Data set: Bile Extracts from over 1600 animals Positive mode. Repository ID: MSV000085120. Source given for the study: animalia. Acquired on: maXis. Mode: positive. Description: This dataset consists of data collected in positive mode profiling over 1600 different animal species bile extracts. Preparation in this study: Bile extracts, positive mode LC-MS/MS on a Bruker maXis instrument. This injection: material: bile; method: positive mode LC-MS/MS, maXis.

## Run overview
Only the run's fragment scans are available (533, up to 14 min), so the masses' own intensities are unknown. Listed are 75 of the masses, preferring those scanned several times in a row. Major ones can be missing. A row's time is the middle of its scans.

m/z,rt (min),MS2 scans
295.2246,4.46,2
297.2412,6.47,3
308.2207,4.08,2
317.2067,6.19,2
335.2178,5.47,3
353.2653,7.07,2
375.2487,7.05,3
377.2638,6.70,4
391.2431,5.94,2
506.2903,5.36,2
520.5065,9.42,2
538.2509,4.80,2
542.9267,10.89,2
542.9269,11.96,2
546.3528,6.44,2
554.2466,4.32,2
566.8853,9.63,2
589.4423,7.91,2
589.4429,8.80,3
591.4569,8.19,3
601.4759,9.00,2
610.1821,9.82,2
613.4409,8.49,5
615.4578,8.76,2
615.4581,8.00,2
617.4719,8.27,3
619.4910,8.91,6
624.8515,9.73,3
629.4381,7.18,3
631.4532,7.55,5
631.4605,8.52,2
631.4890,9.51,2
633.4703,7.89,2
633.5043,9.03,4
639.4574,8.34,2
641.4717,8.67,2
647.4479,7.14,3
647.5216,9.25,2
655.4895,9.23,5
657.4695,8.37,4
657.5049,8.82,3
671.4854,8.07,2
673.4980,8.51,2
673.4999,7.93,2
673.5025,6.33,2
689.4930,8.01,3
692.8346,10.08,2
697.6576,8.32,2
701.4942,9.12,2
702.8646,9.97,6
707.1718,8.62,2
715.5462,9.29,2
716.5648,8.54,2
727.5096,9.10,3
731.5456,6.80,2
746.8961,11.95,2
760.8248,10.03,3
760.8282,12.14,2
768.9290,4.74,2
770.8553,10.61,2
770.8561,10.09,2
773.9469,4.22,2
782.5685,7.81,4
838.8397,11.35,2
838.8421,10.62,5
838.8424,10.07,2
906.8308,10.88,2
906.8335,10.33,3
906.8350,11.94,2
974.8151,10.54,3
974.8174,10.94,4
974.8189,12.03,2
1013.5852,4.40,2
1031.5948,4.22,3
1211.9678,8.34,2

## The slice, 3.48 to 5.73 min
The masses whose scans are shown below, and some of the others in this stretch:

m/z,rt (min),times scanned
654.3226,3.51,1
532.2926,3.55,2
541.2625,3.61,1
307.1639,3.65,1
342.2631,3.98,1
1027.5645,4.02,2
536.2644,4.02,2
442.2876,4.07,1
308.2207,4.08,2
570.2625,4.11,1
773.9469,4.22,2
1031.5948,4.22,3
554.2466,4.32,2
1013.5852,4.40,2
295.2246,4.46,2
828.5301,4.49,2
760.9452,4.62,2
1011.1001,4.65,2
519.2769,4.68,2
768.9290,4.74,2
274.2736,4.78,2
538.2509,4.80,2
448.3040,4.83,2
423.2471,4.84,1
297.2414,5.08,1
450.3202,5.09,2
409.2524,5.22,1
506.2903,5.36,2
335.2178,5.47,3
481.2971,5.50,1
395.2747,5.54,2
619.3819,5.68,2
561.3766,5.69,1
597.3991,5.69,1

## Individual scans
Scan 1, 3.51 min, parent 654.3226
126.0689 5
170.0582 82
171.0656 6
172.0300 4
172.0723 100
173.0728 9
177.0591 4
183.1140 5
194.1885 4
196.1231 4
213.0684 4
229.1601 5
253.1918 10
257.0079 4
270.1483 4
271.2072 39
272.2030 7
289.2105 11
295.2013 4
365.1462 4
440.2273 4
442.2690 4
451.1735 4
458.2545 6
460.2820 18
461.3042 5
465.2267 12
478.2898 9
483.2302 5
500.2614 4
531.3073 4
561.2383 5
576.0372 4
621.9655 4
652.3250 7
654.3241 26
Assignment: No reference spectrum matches. Formula candidates: C29H53NO13P+ 0.09.

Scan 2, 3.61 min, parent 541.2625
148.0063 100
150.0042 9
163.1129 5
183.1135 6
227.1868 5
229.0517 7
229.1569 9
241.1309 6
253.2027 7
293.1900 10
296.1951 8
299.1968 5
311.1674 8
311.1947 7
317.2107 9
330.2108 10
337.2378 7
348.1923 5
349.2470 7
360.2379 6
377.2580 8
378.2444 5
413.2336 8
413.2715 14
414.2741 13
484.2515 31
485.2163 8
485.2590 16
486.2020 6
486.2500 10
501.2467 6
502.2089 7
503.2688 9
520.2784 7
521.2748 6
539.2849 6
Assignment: Composition C27H41O11+; not identified further. A better scan would help confirm this. Some main peaks are unassigned, so the spectrum may be mixed.

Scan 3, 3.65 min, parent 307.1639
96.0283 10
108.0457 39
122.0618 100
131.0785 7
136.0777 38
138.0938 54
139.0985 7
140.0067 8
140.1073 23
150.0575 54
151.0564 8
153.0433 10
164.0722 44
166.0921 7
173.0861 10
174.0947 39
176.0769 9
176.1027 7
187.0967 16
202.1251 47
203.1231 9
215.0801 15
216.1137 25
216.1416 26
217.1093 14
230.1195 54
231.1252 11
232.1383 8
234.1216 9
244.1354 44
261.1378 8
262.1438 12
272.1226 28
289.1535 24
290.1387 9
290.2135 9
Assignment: Composition C16H23N2O4+; not identified further.
Peaks:
  290.1387: C16H20NO4+ (NH3 lost)
  289.1535: C16H21N2O3+ (H2O lost)
  262.1438: C15H20NO3+ (CH3NO lost)
  244.1354: C15H18NO2+ (CH5NO2 lost)
  230.1195: C14H16NO2+ (C2H7NO2 lost)
  202.1251: C13H16NO+
  187.0967: C9H15O4+
  164.0722: C9H10NO2+
  140.1073: C8H14NO+
  122.0618: C7H8NO+
  108.0457: C6H6NO+
  96.0283: CH6NO4+

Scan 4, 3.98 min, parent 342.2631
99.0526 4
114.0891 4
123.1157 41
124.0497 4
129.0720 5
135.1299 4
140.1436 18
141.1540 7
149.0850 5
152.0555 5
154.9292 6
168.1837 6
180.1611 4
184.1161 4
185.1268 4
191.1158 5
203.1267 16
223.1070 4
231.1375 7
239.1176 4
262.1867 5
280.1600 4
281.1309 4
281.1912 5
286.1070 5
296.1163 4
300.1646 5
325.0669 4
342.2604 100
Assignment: Best ion formula, uncertain: C19H36NO4+. A better scan would help confirm this.
Peaks:
  342.2604: C19H36NO4+ (precursor)
  203.1267: C10H19O4+
  140.1436: C9H18N+
  123.1157: C9H15+

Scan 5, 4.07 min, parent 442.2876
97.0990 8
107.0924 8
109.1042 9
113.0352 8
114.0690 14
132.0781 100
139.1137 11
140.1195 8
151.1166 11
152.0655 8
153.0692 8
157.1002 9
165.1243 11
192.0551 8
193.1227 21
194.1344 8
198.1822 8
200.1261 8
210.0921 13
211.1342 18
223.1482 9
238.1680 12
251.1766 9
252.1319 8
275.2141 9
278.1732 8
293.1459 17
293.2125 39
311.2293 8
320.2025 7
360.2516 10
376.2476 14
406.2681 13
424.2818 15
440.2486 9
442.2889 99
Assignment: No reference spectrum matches. Formula: undetermined. Mass differences fit H2O to 424.2818, 2 H2O to 406.2681. By mass alone: 139.1137 C9H15O+.

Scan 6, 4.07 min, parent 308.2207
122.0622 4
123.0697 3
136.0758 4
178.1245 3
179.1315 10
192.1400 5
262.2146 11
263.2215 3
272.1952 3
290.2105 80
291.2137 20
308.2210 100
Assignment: C18H30NO3+; most likely C18H29NO3 as [M+H]+. No structure assigned.
Peaks:
  308.2210: C18H30NO3+ (precursor)
  290.2105: C18H28NO2+ (H2O lost)
  262.2146: C17H28NO+ (CH2O2 lost)
  192.1400: C12H18NO+
  136.0758: C8H10NO+
Chance of each structure for C18H29NO3 [M+H]+:
  1-hydroxy-12-(5-hydroxy-6-methylpyridin-2-yl)dodecan-6-one, Cc1nc(CCCCCCC(=O)CCCCCO)ccc1O 6%
  12-(4-hydroxyanilino)dodecanoic acid, O=C(O)CCCCCCCCCCCNc1ccc(O)cc1 4%
  O=C(O)CC1(CN2CC3(CCCCC3)CC2=O)CCCCC1 3%
  something else 87%

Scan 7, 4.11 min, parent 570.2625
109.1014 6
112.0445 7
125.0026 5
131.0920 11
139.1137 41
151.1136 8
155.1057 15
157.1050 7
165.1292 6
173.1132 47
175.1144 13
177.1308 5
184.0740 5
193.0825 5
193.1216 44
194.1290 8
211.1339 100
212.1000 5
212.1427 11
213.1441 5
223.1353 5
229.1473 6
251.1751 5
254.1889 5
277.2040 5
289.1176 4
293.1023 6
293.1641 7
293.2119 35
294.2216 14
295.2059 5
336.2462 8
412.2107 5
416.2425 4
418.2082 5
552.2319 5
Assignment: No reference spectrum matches. Formula: undetermined. By mass alone: 165.1292 C11H17O+, 151.1136 C10H15O+.

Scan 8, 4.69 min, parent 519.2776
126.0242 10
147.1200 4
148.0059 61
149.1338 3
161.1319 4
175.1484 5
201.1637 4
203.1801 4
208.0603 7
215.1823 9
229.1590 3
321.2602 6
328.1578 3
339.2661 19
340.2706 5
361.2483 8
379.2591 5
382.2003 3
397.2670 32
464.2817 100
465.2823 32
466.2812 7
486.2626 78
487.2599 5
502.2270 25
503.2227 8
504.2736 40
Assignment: Best ion formula, uncertain: C27H44NaO6S+. This ion alone may not settle the call. Some main peaks are unassigned, so the spectrum may be mixed.

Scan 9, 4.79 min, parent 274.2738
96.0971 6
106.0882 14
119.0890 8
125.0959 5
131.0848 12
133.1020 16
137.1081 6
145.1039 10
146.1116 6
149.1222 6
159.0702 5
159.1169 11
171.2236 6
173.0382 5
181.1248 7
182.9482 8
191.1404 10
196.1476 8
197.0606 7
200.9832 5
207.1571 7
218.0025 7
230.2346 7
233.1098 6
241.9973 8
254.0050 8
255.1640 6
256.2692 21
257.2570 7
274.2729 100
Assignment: Best ion formula, uncertain: C16H36NO2+.

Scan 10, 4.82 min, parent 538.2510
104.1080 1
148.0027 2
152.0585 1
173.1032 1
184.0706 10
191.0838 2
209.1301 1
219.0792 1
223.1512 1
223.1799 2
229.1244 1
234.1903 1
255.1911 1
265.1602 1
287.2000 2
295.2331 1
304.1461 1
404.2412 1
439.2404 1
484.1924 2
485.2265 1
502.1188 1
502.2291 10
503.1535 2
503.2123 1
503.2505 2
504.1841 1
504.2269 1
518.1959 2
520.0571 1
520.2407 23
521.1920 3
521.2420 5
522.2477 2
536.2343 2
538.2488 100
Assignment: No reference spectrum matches. Formula: undetermined. Mass differences fit H2O to 520.2407, 2 H2O to 502.2291. By mass alone: 104.1080 C5H14NO+.

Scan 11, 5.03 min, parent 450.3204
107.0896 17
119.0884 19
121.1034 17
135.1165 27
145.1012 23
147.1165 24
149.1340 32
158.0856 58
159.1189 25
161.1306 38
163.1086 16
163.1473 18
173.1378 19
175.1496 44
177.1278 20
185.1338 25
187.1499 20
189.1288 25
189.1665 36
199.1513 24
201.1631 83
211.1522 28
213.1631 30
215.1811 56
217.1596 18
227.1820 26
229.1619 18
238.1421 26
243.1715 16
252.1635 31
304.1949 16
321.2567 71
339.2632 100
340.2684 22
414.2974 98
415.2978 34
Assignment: Composition C26H44NO5+; not identified further. Class: Steroids and steroid derivatives.
Peaks:
  414.2974: C26H40NO3+ (2 H2O lost)
  321.2567: C24H33+
  243.1715: C17H23O+
  238.1421: C13H20NO3+
  227.1820: C17H23+
  217.1596: C15H21O+
  215.1811: C16H23+
  213.1631: C16H21+
  201.1631: C15H21+
  189.1288: C13H17O+
  187.1499: C14H19+
  185.1338: C14H17+
  177.1278: C12H17O+
  175.1496: C13H19+
  163.1473: C12H19+
  161.1306: C12H17+
  149.1340: C11H17+
  147.1165: C11H15+
  145.1012: C11H13+
  135.1165: C10H15+

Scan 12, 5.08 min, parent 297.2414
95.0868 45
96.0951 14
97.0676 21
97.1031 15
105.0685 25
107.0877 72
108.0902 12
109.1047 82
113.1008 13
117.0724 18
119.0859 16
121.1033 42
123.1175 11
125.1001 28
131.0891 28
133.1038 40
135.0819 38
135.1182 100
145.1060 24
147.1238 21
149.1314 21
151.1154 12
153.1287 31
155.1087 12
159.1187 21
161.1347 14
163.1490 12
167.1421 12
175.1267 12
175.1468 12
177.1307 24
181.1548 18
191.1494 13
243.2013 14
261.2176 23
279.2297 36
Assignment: Composition C18H33O3+; not identified further. Some main peaks are unassigned, so the spectrum may be mixed.

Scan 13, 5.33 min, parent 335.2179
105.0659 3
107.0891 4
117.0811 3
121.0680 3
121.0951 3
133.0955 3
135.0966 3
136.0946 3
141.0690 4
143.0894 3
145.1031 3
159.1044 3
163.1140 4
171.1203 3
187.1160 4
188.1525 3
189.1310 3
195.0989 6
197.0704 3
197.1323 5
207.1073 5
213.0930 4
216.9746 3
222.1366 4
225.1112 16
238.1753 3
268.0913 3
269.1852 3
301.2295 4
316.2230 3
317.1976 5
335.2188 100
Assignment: Best ion formula, uncertain: C20H31O4+. A better scan would help confirm this.

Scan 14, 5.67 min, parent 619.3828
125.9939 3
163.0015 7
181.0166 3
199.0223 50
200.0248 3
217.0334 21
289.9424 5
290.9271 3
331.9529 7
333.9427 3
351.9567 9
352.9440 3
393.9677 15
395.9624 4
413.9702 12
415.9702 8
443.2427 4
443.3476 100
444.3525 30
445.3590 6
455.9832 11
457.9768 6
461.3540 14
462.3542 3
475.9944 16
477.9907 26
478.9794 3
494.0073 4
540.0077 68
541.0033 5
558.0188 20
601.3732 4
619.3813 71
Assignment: Best ion formula, uncertain: C33H56NaO9+.

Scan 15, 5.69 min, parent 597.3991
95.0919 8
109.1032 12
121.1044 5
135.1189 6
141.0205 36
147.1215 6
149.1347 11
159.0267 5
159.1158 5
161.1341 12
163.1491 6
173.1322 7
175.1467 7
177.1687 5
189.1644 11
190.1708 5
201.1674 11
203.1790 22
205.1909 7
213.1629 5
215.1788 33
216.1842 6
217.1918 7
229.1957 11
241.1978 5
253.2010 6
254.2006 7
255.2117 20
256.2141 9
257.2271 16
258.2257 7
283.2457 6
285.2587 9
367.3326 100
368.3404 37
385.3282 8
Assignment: C33H57O9+; most likely C33H56O9 as [M+H]+. No structure assigned. Class: Steroids and steroid derivatives.
Peaks:
  385.3282: C23H45O4+
  367.3326: C27H43+
  285.2587: C21H33+
  257.2271: C19H29+
  255.2117: C19H27+
  241.1978: C18H25+
  229.1957: C17H25+
  215.1788: C16H23+
  213.1629: C16H21+
  203.1790: C15H23+
  189.1644: C14H21+
  175.1467: C13H19+
  173.1322: C13H17+
  163.1491: C12H19+
  161.1341: C12H17+
  159.1158: C12H15+

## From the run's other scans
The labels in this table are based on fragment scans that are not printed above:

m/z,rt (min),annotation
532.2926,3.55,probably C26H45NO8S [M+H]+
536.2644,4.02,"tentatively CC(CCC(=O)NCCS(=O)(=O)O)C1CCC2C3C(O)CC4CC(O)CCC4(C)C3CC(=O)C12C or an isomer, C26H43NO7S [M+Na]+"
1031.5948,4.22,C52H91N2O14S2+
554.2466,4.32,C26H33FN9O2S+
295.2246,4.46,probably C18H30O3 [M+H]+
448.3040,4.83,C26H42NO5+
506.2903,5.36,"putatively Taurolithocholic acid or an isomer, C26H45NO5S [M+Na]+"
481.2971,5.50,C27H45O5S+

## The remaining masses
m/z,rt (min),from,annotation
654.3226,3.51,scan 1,unknown
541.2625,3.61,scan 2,probably C27H41O11+ (the spectrum may be mixed)
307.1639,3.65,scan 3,C16H23N2O4+
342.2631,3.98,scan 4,tentatively C19H36NO4+
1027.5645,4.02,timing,probably [2M+H]+ of the molecule that gives 536.2644 (C26H43NO7S)
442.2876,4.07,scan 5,unknown
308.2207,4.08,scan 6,probably C18H29NO3 [M+H]+
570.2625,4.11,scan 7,unknown
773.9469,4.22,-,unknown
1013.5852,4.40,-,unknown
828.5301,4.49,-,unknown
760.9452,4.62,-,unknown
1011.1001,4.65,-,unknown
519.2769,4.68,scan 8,tentatively C27H44NaO6S+ (the spectrum may be mixed)
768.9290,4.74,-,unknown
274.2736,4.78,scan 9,tentatively C16H36NO2+
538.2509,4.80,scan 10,unknown
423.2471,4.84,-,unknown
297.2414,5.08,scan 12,probably C18H33O3+ (the spectrum may be mixed)
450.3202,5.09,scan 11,C26H44NO5+
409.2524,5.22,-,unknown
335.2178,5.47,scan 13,tentatively C20H31O4+
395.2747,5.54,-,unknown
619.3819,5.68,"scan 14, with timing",probably [M+Na]+ of the molecule that gives 597.3991 (C33H56O9)
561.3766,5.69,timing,probably [M+H-2H2O]+ of the molecule that gives 597.3991 (C33H56O9)
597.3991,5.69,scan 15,probably C33H56O9 [M+H]+

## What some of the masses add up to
- At 4.02 min, 2 masses probably come from one molecule, tentatively CC(CCC(=O)NCCS(=O)(=O)O)C1CCC2C3C(O)CC4CC(O)CCC4(C)C3CC(=O)C12C or an isomer (C26H43NO7S): 536.2644 [M+Na]+ and 1027.5645 [2M+H]+.
- At 5.69 min, 3 masses probably come from one molecule, C33H56O9: 597.3991 [M+H]+, 619.3819 [M+Na]+ and 561.3766 [M+H-2H2O]+.